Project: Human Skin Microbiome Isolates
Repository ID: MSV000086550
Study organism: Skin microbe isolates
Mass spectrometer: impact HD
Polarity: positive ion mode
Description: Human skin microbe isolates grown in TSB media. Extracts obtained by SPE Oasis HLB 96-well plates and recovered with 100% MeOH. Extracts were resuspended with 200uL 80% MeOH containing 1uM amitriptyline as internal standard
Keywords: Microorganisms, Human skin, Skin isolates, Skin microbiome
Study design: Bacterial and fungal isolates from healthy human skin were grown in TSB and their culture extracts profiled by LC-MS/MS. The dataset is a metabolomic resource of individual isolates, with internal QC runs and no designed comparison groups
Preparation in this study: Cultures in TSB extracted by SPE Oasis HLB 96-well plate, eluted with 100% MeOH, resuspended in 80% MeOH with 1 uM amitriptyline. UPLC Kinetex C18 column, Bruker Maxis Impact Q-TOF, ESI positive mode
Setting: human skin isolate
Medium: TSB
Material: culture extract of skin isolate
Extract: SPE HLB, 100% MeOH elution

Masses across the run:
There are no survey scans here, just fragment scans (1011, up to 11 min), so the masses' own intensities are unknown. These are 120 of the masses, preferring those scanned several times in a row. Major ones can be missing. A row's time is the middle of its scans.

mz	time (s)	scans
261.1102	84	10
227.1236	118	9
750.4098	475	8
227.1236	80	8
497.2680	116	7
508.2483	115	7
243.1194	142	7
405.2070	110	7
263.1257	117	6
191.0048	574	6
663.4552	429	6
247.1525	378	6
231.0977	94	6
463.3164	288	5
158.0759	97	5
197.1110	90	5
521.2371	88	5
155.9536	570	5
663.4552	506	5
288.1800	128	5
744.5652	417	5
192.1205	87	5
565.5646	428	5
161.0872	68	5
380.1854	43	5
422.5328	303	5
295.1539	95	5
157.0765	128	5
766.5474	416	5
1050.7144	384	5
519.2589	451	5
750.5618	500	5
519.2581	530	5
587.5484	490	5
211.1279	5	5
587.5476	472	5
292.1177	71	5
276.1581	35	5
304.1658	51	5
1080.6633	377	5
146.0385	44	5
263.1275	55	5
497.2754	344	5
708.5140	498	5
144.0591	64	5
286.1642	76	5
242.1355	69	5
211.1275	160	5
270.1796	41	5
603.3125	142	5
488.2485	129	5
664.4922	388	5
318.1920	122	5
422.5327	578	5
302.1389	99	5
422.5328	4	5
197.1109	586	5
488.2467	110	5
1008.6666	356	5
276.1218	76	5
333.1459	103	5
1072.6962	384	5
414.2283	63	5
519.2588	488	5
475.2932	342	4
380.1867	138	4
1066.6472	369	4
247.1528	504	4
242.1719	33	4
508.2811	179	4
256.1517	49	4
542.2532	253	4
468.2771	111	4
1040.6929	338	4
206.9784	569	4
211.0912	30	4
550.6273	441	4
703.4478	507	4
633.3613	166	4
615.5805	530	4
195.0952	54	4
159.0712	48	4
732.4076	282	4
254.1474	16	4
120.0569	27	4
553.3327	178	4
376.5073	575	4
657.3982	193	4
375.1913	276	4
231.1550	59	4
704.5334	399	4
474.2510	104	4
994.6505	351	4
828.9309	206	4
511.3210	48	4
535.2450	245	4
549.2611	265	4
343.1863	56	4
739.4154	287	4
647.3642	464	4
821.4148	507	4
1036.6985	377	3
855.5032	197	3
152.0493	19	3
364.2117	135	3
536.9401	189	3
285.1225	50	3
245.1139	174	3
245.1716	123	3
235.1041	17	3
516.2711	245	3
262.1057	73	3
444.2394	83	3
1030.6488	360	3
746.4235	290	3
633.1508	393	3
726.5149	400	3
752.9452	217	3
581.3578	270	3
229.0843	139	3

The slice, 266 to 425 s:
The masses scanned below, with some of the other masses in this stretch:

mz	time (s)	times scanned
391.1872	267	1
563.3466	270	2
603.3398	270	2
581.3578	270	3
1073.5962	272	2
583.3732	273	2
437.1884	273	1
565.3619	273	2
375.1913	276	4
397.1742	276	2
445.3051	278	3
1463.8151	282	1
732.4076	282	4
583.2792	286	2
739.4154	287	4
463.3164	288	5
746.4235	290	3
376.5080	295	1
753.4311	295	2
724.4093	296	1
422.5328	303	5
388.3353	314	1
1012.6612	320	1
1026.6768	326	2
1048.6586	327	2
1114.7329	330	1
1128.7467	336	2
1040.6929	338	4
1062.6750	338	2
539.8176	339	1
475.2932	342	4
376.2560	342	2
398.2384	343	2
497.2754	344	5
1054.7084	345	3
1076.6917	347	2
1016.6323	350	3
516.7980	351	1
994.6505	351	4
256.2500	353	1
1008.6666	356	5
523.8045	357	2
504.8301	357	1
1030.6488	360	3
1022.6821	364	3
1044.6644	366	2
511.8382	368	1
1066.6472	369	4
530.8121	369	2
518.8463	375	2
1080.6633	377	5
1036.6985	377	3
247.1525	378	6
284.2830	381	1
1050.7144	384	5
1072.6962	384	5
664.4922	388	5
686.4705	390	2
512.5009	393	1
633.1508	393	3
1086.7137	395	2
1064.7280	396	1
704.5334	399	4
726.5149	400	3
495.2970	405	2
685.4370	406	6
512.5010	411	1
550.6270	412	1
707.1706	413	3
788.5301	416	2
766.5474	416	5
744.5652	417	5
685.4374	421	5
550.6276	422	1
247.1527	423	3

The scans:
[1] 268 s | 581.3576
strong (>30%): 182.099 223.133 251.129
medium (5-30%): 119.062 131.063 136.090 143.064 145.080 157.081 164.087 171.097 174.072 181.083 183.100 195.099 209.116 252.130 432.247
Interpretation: Formula: undetermined. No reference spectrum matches.

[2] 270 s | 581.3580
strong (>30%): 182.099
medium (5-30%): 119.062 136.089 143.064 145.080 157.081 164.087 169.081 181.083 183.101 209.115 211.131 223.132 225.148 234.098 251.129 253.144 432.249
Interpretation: Formula: undetermined. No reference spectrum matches.

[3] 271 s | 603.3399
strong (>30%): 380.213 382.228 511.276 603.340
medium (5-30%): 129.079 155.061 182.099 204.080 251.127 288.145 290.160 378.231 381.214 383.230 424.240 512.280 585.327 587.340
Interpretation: Neutral losses: H2O to 585.327. Formula candidates: C31H47N4O8+, score 0.14. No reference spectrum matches.

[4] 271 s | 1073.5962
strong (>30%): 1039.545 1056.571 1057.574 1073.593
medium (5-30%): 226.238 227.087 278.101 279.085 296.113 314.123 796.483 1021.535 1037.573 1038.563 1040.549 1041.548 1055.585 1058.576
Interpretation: Neutral losses: H2O to 1055.585, 2 H2O to 1037.573. Formula: undetermined. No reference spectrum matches.

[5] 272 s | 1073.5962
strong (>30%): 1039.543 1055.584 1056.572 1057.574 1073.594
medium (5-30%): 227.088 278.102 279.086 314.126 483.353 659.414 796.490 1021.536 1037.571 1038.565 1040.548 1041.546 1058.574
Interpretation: Neutral losses: H2O to 1055.584, 2 H2O to 1037.571. Formula: undetermined. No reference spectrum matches.

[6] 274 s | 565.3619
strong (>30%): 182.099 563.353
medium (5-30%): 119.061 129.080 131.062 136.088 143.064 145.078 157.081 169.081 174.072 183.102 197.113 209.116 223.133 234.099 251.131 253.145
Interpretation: Formula: undetermined. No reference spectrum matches.

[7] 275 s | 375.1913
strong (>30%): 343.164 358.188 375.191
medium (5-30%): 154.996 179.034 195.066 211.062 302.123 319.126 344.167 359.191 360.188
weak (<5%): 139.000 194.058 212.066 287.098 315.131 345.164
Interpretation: Tentative composition C20H27N2O5+. Another ion of the same compound would help confirm this.

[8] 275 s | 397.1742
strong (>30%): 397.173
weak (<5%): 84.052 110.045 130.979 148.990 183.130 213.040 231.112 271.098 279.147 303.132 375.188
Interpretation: Tentative composition C20H26N2NaO5+. This scan alone may not settle the call.

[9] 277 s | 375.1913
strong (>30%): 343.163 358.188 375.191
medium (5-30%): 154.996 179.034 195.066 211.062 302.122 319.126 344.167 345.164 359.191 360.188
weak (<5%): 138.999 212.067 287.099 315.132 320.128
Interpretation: Tentative composition C20H27N2O5+. Another ion of the same compound would help confirm this.

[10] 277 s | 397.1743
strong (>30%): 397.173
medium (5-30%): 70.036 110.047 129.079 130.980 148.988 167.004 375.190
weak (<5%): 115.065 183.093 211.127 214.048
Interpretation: Tentative composition C20H26N2NaO5+. This scan alone may not settle the call.

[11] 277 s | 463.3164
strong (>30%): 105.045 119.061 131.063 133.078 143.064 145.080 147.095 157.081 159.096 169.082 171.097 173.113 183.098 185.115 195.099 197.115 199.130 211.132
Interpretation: By mass alone: 105.045 C6H5N2+. Formula: undetermined. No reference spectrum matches.

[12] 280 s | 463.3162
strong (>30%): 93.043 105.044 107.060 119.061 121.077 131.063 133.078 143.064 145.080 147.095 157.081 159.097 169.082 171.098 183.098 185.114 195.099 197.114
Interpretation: By mass alone: 107.060 C6H7N2+. Formula: undetermined. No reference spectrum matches.

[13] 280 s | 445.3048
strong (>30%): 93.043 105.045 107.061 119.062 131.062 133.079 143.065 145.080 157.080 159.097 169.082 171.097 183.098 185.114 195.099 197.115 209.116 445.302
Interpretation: By mass alone: 107.061 C6H7N2+, 105.045 C6H5N2+. Formula: undetermined. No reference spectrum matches.

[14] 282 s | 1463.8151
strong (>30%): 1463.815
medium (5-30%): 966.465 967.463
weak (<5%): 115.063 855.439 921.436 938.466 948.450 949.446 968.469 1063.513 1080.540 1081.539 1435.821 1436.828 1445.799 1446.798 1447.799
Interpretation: Tentative composition C69H112N14NaO19+.
Peaks: 1463.815: C69H112N14NaO19+ (precursor); 1445.799: C69H110N14NaO18+; 1435.821: C68H112N14NaO18+

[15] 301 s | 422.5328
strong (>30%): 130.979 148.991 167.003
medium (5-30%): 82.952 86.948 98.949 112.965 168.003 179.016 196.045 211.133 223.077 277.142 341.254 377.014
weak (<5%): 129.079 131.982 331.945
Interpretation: Reads as inorganic or metal-containing ion.

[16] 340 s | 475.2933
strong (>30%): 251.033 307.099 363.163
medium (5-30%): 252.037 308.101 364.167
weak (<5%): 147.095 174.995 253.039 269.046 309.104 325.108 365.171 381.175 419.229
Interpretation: Tentative composition C26H35N8O+. Another ion of the same compound would help confirm this. Much of the strong signal is not assigned to this ion.

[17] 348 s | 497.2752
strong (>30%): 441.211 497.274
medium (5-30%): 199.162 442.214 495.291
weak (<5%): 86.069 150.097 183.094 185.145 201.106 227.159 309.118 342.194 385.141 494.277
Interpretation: Tentative composition C27H37N4O5+. This scan alone may not settle the call.

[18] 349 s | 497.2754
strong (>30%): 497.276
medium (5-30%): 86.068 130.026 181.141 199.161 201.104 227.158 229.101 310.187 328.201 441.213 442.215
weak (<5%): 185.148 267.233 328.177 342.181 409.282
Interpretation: Tentative composition C27H37N4O5+. This scan alone may not settle the call.

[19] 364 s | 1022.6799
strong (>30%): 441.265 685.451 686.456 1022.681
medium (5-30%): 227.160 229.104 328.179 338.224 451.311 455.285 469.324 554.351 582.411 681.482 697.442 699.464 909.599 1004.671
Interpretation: Formula: undetermined. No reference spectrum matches. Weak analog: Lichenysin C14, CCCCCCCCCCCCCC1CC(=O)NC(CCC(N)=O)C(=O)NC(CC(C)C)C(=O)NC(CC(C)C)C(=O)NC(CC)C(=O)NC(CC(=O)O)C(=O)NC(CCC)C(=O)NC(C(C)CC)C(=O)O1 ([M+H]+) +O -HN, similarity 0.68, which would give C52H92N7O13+.

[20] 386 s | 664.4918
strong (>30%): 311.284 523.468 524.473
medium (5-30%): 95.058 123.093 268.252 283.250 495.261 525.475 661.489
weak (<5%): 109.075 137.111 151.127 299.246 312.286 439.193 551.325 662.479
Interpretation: Ion formula C35H71NO8P+; adduct and structure open.

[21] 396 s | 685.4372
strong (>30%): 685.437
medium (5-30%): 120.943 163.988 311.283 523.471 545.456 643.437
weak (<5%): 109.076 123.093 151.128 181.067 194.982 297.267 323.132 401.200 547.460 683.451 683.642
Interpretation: Tentative composition C42H63NaO4P+. This scan alone may not settle the call.

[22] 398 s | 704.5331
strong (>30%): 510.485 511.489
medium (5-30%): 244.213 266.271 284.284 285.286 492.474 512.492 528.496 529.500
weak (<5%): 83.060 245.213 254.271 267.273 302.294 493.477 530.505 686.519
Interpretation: Tentative composition C38H74NO10+. Another ion of the same compound would help confirm this.

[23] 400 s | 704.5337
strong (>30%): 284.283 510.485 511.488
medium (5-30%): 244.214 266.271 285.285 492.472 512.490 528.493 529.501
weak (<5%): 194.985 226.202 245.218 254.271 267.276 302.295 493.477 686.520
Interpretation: Tentative composition C38H74NO10+. Another ion of the same compound would help confirm this.

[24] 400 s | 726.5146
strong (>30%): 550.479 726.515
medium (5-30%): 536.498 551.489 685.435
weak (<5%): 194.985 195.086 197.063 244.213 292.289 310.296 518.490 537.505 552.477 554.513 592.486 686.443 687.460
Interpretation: C38H73NNaO10+; most likely C38H73NO10 as [M+Na]+. No structure assigned. This scan alone may not settle the call.
Structure candidates for C38H73NO10 [M+Na]+, most likely first: Alpha-Galactouronosylceramide II, CCCCCCCCCCCCCCCC(O)C(COC1OC(C(=O)O)C(O)C(O)C1O)NC(=O)C(O)CCCCCCCCCCCC (0.24); CCCCCCCCCCCCCCC(O)C(O)C(COC1OC(C(=O)O)C(O)C(O)C1O)NC(=O)CCCCCCCCCCCCC (in silico) (0.05); not listed (0.71)
Peaks: 726.515: C38H73NNaO10+ (precursor); 554.513: C34H68NO4+; 552.477: C37H62NO2+; 550.479: C32H65NNaO4+

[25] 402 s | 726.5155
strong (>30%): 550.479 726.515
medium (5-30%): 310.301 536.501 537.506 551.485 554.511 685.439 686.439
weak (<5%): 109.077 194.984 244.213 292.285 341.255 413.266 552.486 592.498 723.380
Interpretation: Tentative composition C38H73NNaO10+. This scan alone may not settle the call.

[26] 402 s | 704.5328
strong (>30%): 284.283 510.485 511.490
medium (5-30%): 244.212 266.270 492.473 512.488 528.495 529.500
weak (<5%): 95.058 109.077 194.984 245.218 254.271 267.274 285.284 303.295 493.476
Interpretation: Comes out with scan 24, and together they fit one molecule, C38H73NO10, as [M+Na]+ there and [M+H]+ here. The ion is then C38H74NO10+.

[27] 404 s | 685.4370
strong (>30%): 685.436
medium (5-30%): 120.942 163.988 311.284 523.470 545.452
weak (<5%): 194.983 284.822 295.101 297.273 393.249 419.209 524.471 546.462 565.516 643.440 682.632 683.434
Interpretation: Tentative composition C42H63NaO4P+. This scan alone may not settle the call.

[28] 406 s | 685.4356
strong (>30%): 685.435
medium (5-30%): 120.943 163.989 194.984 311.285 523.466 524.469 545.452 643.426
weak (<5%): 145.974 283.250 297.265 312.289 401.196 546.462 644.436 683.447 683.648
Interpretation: Tentative composition C42H63NaO4P+. Another ion of the same compound would help confirm this.

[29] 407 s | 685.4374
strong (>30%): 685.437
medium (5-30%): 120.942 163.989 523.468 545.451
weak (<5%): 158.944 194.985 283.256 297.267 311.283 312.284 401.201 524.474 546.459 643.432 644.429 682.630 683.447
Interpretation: Tentative composition C42H63NaO4P+. Another ion of the same compound would help confirm this.

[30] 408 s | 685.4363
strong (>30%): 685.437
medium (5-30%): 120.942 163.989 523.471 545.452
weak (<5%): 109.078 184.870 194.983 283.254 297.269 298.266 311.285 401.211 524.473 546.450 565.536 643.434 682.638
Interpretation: Tentative composition C42H63NaO4P+. Another ion of the same compound would help confirm this.

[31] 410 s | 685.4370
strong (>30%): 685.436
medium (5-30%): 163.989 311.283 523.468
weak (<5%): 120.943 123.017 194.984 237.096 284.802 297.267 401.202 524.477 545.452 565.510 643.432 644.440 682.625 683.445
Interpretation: Ion formula C42H63NaO4P+; adduct and structure open. Another ion of the same compound would help confirm this.

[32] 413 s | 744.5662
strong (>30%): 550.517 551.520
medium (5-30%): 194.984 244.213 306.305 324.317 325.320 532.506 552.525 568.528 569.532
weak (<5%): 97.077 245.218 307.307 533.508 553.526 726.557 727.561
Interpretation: Tentative composition C41H78NO10+. The call may need more than this one scan.
Structure candidates for C41H77NO10 [M+H]+, most likely first: CCCCCCCCCCCCC(O)C(=O)NC(COC1OC(C(=O)O)C(O)C(O)C1O)C(O)CCCCCCCCCC1CC1CCCCCC (0.19); not listed (0.81)
Peaks: 568.528: C35H70NO4+; 550.517: C35H68NO3+

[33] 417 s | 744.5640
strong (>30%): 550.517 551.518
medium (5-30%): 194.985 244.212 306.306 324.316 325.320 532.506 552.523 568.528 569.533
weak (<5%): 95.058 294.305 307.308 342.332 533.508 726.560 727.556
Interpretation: Tentative composition C41H78NO10+. The call may need more than this one scan.

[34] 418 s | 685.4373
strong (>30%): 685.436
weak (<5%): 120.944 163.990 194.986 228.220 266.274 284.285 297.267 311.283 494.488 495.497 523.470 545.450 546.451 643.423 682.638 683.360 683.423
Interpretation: Ion formula C42H63NaO4P+; adduct and structure open. Another ion of the same compound would help confirm this.

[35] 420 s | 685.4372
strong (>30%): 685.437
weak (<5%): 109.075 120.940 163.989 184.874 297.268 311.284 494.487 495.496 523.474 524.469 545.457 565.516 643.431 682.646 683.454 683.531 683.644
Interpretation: Ion formula C42H63NaO4P+; adduct and structure open. Another ion of the same compound would help confirm this.

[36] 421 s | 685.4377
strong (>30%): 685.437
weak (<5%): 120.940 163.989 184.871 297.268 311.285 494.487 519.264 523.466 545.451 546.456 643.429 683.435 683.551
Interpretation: Ion formula C42H63NaO4P+; adduct and structure open. Another ion of the same compound would help confirm this.

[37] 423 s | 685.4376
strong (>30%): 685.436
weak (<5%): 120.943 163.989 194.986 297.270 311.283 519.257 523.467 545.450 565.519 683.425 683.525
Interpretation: Tentative composition C37H67O7P2+. This scan alone may not settle the call.

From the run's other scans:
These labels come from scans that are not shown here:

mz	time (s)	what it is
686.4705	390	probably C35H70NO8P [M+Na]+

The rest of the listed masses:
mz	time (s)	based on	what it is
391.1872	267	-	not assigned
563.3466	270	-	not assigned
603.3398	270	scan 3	not assigned
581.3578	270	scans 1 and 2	not assigned
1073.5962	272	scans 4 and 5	not assigned
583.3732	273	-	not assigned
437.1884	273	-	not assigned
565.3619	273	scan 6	not assigned
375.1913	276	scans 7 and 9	tentatively C20H27N2O5+
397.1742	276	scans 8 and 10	tentatively C20H26N2NaO5+
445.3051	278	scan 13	not assigned
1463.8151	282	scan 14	tentatively C69H112N14NaO19+
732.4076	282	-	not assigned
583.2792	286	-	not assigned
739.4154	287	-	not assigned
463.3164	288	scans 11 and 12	not assigned
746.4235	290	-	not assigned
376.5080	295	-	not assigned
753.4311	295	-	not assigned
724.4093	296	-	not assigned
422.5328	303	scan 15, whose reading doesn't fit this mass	not assigned
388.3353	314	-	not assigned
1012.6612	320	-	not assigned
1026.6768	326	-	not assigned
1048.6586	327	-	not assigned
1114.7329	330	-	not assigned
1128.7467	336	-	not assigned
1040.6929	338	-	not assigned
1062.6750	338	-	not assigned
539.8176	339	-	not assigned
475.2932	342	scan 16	tentatively C26H35N8O+ (the spectrum may be mixed)
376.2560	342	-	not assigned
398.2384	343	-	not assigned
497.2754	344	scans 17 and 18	tentatively C27H37N4O5+
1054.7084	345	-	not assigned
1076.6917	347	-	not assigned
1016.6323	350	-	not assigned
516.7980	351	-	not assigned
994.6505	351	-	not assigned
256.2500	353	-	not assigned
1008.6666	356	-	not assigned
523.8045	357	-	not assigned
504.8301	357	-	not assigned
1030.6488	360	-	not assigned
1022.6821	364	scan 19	not assigned
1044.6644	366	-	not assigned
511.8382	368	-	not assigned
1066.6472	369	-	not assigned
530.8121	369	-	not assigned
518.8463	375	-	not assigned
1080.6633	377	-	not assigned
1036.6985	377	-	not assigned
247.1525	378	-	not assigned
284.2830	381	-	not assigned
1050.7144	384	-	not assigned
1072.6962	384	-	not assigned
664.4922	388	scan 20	probably C35H71NO8P+
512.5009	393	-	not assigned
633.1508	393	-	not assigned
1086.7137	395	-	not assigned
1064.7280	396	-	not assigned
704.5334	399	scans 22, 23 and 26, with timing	probably [M+H]+ of the molecule that gives 726.5149 (C38H73NO10)
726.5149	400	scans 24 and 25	probably C38H73NO10 [M+Na]+
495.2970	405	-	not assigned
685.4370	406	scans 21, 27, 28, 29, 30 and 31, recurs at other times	tentatively C42H63NaO4P+ (perhaps background, or a peak's tail)
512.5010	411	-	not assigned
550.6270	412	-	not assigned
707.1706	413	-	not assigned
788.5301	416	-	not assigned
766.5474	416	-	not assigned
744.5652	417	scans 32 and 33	tentatively C41H78NO10+
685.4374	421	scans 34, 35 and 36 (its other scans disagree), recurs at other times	probably C42H63NaO4P+ (perhaps background, or a peak's tail)
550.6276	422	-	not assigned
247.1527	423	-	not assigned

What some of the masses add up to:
- At 400 s, 2 masses probably come from one molecule, C38H73NO10: 726.5149 [M+Na]+ and 704.5334 [M+H]+.